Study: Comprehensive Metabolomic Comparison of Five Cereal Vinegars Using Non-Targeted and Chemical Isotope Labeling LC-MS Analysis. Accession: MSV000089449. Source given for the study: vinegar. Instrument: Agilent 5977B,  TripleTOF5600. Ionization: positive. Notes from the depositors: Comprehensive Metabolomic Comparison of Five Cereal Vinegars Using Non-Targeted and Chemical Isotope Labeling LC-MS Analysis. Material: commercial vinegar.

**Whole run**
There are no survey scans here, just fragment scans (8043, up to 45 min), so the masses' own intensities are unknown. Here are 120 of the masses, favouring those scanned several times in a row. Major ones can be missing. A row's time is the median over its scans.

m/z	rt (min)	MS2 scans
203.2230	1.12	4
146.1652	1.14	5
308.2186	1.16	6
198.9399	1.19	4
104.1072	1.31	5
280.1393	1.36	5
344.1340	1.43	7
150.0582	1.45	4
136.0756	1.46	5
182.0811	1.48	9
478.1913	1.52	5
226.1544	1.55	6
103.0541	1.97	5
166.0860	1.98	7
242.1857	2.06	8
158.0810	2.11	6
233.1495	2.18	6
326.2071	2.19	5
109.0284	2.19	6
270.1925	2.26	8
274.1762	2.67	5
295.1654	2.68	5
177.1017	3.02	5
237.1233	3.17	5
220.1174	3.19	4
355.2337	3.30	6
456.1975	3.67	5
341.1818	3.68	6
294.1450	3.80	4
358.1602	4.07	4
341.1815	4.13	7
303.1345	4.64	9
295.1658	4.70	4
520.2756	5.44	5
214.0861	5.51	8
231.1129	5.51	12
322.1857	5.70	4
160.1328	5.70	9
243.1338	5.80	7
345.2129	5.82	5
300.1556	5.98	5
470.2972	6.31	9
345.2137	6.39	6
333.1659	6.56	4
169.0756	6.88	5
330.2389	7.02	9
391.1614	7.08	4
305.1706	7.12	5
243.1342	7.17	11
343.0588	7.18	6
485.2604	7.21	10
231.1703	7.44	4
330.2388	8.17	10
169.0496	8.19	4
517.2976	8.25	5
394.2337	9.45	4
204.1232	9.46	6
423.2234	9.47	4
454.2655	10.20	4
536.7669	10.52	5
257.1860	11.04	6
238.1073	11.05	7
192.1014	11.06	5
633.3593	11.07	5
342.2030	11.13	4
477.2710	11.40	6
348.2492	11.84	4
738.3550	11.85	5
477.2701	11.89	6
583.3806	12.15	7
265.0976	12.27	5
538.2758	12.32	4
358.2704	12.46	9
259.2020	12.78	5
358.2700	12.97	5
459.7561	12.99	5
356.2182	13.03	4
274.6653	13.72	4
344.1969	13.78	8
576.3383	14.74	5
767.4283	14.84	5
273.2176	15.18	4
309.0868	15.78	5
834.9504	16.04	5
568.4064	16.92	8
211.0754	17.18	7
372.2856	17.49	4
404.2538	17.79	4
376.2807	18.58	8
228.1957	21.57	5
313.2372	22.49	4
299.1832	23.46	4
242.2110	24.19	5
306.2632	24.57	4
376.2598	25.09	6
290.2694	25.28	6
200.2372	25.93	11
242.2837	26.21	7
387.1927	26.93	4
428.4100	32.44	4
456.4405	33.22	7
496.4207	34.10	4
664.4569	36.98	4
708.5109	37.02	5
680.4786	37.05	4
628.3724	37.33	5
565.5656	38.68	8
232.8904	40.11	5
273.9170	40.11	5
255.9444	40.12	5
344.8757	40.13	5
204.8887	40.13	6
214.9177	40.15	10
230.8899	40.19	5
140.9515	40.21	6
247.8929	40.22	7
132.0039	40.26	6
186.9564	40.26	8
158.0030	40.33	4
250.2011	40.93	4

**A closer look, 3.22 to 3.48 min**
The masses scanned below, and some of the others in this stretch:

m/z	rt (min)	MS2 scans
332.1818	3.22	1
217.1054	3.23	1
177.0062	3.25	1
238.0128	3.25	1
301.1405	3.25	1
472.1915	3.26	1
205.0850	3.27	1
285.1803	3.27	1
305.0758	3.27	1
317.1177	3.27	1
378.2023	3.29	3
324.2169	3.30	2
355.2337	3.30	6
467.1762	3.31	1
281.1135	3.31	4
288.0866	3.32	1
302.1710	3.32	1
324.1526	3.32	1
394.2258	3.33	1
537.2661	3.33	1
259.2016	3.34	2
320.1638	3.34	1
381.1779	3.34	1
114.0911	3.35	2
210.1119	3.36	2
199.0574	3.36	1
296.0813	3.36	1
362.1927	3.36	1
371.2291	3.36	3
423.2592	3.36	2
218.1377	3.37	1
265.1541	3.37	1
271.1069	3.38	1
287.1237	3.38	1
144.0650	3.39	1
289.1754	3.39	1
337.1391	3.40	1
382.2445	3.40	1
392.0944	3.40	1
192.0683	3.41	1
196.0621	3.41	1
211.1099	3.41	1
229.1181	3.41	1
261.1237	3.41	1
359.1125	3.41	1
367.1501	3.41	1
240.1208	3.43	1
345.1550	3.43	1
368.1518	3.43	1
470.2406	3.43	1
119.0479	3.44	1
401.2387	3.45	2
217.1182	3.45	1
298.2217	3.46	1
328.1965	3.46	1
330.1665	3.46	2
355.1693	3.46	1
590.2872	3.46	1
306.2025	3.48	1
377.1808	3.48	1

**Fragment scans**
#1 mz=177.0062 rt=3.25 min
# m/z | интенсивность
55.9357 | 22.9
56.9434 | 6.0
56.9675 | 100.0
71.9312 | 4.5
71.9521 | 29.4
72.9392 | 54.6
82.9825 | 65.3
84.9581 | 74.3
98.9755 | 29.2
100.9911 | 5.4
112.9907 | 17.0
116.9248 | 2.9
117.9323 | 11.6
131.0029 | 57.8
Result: Reads as inorganic or metal-containing ion. Estimated probability 0.80.

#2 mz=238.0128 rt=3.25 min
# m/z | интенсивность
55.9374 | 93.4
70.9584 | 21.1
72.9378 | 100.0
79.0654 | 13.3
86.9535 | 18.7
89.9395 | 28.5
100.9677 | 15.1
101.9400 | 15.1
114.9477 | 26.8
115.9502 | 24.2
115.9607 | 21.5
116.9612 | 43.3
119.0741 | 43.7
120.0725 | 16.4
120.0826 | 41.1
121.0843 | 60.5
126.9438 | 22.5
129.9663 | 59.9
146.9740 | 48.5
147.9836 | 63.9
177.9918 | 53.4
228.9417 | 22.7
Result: Reads as inorganic or metal-containing ion. Estimated probability 0.65.

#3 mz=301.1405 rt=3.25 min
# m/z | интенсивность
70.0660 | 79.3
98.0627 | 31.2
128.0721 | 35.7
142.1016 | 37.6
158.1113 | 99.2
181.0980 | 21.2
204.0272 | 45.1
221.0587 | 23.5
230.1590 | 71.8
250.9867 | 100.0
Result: Mass differences fit C8H13NO5 to 98.0627. Fragments with one fitting formula: 70.0660 C4H8N+. Commonly read as 70.0660 (proline immonium), though other structures fit. Formula: undetermined. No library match.

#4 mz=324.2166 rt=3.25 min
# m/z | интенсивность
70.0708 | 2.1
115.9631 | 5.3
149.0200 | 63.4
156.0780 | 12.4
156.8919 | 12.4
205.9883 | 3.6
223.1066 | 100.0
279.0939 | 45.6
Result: Best ion formula, uncertain: C18H30NO4+. Much of the strong signal is not assigned to this ion.

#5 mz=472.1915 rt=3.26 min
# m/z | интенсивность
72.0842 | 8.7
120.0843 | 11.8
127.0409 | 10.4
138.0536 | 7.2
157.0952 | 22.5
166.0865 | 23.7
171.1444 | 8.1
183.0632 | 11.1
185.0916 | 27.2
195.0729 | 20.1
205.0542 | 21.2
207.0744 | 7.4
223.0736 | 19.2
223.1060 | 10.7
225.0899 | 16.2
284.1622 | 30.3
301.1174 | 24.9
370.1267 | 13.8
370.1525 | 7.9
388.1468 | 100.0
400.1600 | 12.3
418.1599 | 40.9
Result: Mass differences fit 3 H2O to 418.1599. Formula: undetermined. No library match.

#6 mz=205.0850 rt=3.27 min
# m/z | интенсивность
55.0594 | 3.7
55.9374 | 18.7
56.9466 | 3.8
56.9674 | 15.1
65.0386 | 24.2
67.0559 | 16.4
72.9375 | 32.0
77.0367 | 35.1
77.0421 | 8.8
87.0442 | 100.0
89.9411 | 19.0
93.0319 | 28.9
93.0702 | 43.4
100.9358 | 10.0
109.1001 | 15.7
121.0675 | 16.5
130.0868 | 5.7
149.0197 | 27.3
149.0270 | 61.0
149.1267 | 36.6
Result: Best ion formula, uncertain: C12H13O3+. This spectrum alone may not be enough to confirm it. Much of the strong signal is not assigned to this ion.

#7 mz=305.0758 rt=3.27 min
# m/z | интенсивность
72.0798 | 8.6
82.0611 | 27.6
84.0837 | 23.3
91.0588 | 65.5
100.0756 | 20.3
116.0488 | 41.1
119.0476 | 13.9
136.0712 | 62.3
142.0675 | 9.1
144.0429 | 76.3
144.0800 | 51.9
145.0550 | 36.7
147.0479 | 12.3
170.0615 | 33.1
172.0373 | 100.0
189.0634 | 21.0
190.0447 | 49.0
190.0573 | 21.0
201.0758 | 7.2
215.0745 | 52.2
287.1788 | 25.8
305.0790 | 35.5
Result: Fragments with one fitting formula: 116.0488 C8H6N+. Formula: undetermined. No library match.

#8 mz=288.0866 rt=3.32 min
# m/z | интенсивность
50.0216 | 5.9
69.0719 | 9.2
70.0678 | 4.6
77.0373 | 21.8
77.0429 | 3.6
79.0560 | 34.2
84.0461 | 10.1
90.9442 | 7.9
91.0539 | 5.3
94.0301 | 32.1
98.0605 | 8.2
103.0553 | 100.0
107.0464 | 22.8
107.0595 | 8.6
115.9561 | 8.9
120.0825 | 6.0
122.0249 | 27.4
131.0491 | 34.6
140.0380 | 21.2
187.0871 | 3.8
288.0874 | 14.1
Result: Fragments with one fitting formula: 98.0605 C5H8NO+, 91.0539 C7H7+. Formula: undetermined. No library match.

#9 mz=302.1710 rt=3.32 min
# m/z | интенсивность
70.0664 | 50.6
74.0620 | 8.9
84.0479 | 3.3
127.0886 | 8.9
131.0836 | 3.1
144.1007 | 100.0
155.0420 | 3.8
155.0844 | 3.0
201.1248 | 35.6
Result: The ion is C13H24N3O5+. This ion alone may not settle the call.

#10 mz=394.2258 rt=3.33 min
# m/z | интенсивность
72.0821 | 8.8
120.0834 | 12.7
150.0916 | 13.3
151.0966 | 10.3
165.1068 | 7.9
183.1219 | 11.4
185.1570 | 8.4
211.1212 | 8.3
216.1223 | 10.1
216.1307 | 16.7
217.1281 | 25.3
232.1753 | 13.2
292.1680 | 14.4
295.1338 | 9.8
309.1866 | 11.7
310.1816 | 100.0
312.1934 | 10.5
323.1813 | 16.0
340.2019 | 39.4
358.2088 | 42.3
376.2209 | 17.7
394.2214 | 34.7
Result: Mass differences fit C6H10O5 to 232.1753. Fragments with one fitting formula: 150.0916 C9H12NO+. Formula: undetermined. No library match.

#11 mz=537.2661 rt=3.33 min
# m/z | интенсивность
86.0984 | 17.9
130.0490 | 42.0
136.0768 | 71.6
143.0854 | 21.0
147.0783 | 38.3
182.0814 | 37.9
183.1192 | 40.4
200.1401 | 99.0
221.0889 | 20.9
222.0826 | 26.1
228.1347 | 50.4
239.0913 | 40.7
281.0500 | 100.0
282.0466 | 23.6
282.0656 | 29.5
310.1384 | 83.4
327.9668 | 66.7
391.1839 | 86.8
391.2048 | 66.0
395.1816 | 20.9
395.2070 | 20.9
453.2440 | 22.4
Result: Best ion formula, uncertain: C24H37N6O8+. Estimated probability 0.64.
Annotated peaks: 453.2440 = C20H33N6O6+ (C4H4O2 lost); 395.1816 = C19H27N2O7+ (C5H10N4O lost); 391.2048 = C15H29N5O7+•; 391.1839 = C15H27N4O8+ (C9H10N2 lost); 282.0466 = C9H8N5O6+; 239.0913 = C12H15O5+; 228.1347 = C10H18N3O3+; 222.0826 = C5H12N5O5+; 221.0889 = C6H13N4O5+; 200.1401 = C9H18N3O2+; 182.0814 = C9H12NO3+; 143.0854 = C11H11+; 136.0768 = C8H10NO+

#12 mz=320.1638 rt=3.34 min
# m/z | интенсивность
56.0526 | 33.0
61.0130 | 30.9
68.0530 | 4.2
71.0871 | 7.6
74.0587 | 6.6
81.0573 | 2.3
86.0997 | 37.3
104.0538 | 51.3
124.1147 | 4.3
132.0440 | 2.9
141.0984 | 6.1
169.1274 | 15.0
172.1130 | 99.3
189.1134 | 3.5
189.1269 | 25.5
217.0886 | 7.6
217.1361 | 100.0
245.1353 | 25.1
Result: Ion C13H26N3O4S+, likely [M+H]+ of C13H25N3O4S; structure open. A better scan would help confirm this. Estimated probability 0.92.
Annotated peaks: 217.1361 = C10H21N2OS+ (C3H5NO3 lost); 189.1269 = C11H15N3+•; 172.1130 = C12H14N+; 104.0538 = C4H10NS+
Ranked candidates for C13H25N3O4S [M+H]+: Met-Leu-Gly, CSCCC(N)C(=O)NC(CC(C)C)C(=O)NCC(=O)O, p=0.17; Met-Ile-Gly, CCC(C)C(NC(=O)C(N)CCSC)C(=O)NCC(=O)O, p=0.10; not listed, p=0.73

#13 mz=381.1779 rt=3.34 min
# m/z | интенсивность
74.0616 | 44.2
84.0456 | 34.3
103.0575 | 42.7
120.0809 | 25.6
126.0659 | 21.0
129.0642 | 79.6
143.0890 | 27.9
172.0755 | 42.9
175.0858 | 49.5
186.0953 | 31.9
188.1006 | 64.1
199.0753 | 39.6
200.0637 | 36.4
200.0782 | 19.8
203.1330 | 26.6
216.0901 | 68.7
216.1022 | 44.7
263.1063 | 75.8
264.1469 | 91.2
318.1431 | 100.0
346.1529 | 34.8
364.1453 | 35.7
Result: Fragments with one fitting formula: 126.0659 C5H8N3O+, 120.0809 C8H10N+. Commonly read as 120.0809 (phenylalanine immonium), though other structures fit. Formula: undetermined. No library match.

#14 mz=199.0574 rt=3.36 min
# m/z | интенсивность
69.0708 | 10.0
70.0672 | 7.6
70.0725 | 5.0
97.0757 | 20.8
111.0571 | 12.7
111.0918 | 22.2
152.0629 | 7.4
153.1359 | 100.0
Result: Fragments with one fitting formula: 69.0708 C5H9+. Formula: undetermined. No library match.

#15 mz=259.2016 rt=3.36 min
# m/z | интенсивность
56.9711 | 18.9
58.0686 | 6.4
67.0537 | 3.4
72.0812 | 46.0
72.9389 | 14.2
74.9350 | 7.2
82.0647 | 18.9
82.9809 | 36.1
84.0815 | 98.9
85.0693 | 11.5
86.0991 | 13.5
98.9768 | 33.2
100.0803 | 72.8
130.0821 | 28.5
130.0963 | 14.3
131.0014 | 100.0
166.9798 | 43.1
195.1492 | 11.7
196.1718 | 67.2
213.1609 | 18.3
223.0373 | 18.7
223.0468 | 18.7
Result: Best ion formula, uncertain: C13H27N2O3+. A better scan would help confirm this. Much of the strong signal is not assigned to this ion.

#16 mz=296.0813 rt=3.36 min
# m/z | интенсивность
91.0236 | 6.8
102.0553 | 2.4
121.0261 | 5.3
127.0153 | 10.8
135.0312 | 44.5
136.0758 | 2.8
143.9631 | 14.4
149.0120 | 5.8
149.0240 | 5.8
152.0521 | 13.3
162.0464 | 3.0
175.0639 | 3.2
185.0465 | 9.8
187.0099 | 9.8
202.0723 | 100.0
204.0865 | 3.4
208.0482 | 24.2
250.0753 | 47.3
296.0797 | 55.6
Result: Formula: undetermined. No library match.

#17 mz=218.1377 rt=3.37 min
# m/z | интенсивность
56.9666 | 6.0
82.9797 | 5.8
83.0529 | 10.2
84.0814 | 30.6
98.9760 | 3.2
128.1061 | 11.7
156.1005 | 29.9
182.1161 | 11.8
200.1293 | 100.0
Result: Best ion formula, uncertain: C10H20NO4+. This spectrum alone may not be enough to confirm it. Estimated probability 0.62.
Annotated peaks: 200.1293 = C10H18NO3+ (H2O lost); 84.0814 = C5H10N+ (C5H10O4 lost)

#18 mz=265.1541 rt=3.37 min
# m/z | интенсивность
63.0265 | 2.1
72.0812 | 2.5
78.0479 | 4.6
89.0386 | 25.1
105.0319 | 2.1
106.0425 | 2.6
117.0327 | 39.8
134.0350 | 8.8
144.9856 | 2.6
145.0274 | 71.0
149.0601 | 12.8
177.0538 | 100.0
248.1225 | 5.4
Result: The ion is C14H21N2O3+. A better scan would help confirm this.

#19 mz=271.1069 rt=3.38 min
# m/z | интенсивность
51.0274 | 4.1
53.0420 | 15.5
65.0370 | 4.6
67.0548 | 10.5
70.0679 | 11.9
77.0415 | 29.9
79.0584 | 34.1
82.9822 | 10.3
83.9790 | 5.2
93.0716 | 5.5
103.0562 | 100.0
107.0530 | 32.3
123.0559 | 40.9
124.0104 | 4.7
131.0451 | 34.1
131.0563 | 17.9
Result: Fragments with one fitting formula: 123.0559 C6H7N2O+, 67.0548 C5H7+. Formula: undetermined. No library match.

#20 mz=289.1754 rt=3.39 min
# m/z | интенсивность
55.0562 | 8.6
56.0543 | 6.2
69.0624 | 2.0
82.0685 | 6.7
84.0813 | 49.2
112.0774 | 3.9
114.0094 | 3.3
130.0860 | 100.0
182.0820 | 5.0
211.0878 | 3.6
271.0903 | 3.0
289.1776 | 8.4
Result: Ion C13H25N2O5+, likely [M+H]+ of C13H24N2O5; structure open. Estimated probability 0.96.
Annotated peaks: 289.1776 = C13H25N2O5+ precursor; 130.0860 = C6H12NO2+ (C7H13NO3 lost); 84.0813 = C5H10N+

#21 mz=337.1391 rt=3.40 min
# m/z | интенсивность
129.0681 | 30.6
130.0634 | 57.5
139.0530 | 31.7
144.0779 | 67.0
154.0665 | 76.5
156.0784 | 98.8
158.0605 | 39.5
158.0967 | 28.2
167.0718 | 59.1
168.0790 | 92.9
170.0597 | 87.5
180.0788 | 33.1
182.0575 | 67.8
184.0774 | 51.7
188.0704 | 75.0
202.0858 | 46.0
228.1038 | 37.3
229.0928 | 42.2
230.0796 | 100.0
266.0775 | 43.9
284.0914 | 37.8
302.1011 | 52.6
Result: Ion C16H21N2O6+, likely [M+H]+ of C16H20N2O6; structure open. Estimated probability 0.95.
Annotated peaks: 284.0914 = C16H14NO4+ (2 H2O + NH3 lost); 266.0775 = C13H14O6+•; 230.0796 = C10H14O6+•; 202.0858 = C12H12NO2+ (C4H9NO4 lost); 188.0704 = C11H10NO2+ (C5H11NO4 lost); 182.0575 = C9H10O4+•; 180.0788 = C10H12O3+•; 170.0597 = C11H8NO+ (C5H13NO5 lost); 168.0790 = C9H12O3+•; 158.0967 = C11H12N+ (C5H9NO6 lost); 158.0605 = C10H8NO+ (C6H13NO5 lost)

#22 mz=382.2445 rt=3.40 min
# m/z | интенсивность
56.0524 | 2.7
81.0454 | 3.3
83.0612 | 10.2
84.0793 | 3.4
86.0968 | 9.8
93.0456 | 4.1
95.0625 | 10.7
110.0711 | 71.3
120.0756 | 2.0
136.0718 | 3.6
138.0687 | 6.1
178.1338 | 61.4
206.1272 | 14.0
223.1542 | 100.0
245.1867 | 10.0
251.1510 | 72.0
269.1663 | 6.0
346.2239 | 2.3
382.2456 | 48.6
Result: Ion C18H32N5O4+, likely [M+H]+ of C18H31N5O4; structure open. Estimated probability 0.98.
Annotated peaks: 382.2456 = C18H32N5O4+ precursor; 269.1663 = C17H21N2O+; 251.1510 = C12H19N4O2+ (C6H13NO2 lost); 245.1867 = C12H25N2O3+ (C6H7N3O lost); 178.1338 = C10H16N3+; 110.0711 = C5H8N3+; 93.0456 = C5H5N2+; 86.0968 = C5H12N+; 83.0612 = C4H7N2+
Ranked candidates for C18H31N5O4 [M+H]+: CC(C)CC(NC(=O)C(CC(C)C)NC(=O)C(N)Cc1cnc[nH]1)C(=O)O, p=0.16; CCC(C)C(NC(=O)C(CC(C)C)NC(=O)C(N)Cc1cnc[nH]1)C(=O)O, p=0.08; CCC(C)C(NC(=O)C(NC(=O)C(N)Cc1cnc[nH]1)C(C)CC)C(=O)O, p=0.08; CCC(C)C(NC(=O)C(N)Cc1cnc[nH]1)C(=O)NC(CC(C)C)C(=O)O, p=0.06; not listed, p=0.62

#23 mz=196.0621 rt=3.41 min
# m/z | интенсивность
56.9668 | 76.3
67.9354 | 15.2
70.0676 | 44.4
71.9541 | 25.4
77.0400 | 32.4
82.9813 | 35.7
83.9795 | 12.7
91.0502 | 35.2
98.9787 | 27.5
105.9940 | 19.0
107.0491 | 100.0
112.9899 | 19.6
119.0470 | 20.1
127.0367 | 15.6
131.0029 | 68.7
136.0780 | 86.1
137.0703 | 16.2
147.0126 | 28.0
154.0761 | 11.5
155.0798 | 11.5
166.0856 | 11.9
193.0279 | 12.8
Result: Best ion formula, uncertain: C10H6N5+. May be an in-source fragment. Much of the strong signal is not assigned to this ion.

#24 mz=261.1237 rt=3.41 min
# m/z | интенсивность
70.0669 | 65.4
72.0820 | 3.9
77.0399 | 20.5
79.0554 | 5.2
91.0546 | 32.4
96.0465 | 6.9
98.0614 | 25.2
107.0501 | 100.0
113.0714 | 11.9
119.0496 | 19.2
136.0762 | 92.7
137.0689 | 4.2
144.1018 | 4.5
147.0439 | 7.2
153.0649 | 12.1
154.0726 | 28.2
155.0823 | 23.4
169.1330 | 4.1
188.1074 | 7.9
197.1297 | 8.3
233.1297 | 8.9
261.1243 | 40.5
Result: [M+H]+ of C14H16N2O3: cyclo(tyrosyl-prolyl), O=C1NC(Cc2ccc(O)cc2)C(=O)N2CCCC12, or an isomer much like it. Estimated probability 0.96.
Annotated peaks: 261.1243 = C14H17N2O3+ precursor; 233.1297 = C13H17N2O2+ (CO lost); 188.1074 = C12H14NO+ (C2H3NO2 lost); 155.0823 = C7H11N2O2+ (C7H6O lost); 147.0439 = C9H7O2+ (C5H10N2O lost); 136.0762 = C8H10NO+ (C6H7NO2 lost); 119.0496 = C8H7O+ (C6H10N2O2 lost); 113.0714 = C5H9N2O+ (C9H8O2 lost); 107.0501 = C7H7O+ (C7H10N2O2 lost); 91.0546 = C7H7+ (C7H10N2O3 lost); 79.0554 = C6H7+ (C8H10N2O3 lost)

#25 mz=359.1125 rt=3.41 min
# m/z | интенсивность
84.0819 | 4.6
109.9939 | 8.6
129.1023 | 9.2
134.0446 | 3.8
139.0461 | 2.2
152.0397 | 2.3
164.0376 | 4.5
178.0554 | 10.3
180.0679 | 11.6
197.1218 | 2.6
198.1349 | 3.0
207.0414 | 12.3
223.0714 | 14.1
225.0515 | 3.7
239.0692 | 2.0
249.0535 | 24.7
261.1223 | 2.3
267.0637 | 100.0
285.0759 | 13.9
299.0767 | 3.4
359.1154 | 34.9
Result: Formula: undetermined. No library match.

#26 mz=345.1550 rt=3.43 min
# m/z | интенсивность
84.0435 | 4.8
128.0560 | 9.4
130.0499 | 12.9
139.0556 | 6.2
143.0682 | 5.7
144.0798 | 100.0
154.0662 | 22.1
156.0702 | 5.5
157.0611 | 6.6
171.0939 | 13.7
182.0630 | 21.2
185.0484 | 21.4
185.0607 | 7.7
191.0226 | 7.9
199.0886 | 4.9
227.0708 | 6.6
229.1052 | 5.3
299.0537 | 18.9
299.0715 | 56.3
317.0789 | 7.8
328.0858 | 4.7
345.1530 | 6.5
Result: Fragments with one fitting formula: 157.0611 C6H9N2O3+, 154.0662 C11H8N+, 130.0499 C5H8NO3+. Formula: undetermined. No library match.

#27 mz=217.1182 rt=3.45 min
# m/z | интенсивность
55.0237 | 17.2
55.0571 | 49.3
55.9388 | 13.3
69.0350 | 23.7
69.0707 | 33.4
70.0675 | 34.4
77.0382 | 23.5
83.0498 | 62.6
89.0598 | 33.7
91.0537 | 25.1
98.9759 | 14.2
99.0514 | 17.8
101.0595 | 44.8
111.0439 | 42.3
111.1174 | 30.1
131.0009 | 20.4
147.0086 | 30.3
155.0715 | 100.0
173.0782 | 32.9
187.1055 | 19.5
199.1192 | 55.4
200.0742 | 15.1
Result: Best ion formula, uncertain: C9H17N2O4+. This spectrum alone may not be enough to confirm it. Estimated probability 0.75.
Annotated peaks: 155.0715 = C8H11O3+ (CH6N2O lost); 111.1174 = C8H15+ (CH2N2O4 lost); 111.0439 = C6H7O2+ (C3H10N2O2 lost); 101.0595 = C5H9O2+ (C4H8N2O2 lost); 91.0537 = C7H7+; 89.0598 = C4H9O2+ (C5H8N2O2 lost); 83.0498 = C5H7O+ (C4H10N2O3 lost); 77.0382 = C6H5+; 69.0707 = C5H9+ (C4H8N2O4 lost)
Ranked candidates for C9H16N2O4 [M+H]+: prolylthreonine, CC(O)C(NC(=O)C1CCCN1)C(=O)O, p=0.45; not listed, p=0.55

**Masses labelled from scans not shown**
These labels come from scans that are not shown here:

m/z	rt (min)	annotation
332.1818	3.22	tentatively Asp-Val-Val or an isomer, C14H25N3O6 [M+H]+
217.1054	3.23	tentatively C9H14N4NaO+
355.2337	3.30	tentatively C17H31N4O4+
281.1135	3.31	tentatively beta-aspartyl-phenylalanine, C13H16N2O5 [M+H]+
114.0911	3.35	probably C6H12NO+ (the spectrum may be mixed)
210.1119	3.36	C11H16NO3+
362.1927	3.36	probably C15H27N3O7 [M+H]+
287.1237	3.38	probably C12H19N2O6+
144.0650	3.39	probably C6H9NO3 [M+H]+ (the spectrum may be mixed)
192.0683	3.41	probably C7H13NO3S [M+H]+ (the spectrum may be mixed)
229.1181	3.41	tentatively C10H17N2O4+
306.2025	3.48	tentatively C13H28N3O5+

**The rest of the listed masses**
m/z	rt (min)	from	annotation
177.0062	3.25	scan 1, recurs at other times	probably an inorganic or metal-containing ion (perhaps background, or a peak's tail)
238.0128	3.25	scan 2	probably an inorganic or metal-containing ion
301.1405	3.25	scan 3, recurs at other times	unassigned (perhaps background, or a peak's tail)
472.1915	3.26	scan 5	unassigned
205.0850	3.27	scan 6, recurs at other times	tentatively C12H13O3+ (the spectrum may be mixed) (perhaps background, or a peak's tail)
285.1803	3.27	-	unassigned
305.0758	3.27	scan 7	unassigned
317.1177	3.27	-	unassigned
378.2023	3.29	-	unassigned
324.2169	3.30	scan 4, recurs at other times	tentatively C18H30NO4+ (the spectrum may be mixed) (perhaps background, or a peak's tail)
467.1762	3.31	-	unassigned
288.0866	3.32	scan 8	unassigned
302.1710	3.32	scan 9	probably C13H24N3O5+
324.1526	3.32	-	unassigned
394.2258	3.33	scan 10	unassigned
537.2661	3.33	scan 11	tentatively C24H37N6O8+
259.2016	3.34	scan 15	tentatively C13H27N2O3+ (the spectrum may be mixed)
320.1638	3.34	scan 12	probably C13H25N3O4S [M+H]+
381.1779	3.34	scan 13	unassigned
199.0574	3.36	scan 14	unassigned
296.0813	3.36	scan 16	unassigned
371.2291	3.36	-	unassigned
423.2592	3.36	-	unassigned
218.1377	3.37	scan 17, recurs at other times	tentatively C10H20NO4+ (perhaps background, or a peak's tail)
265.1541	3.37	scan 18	probably C14H21N2O3+
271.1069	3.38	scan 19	unassigned
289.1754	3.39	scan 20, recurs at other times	probably C13H24N2O5 [M+H]+ (perhaps background, or a peak's tail)
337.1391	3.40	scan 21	probably C16H20N2O6 [M+H]+
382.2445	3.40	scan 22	probably C18H31N5O4 [M+H]+
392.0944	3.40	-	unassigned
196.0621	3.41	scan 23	tentatively C10H6N5+ (the spectrum may be mixed)
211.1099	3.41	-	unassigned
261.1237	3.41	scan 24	cyclo(tyrosyl-prolyl) or an isomer, C14H16N2O3 [M+H]+
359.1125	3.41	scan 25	unassigned
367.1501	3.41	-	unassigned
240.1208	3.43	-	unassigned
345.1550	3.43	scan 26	unassigned
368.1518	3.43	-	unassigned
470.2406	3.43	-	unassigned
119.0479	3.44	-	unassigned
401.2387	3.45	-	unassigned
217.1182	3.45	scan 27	tentatively C9H17N2O4+
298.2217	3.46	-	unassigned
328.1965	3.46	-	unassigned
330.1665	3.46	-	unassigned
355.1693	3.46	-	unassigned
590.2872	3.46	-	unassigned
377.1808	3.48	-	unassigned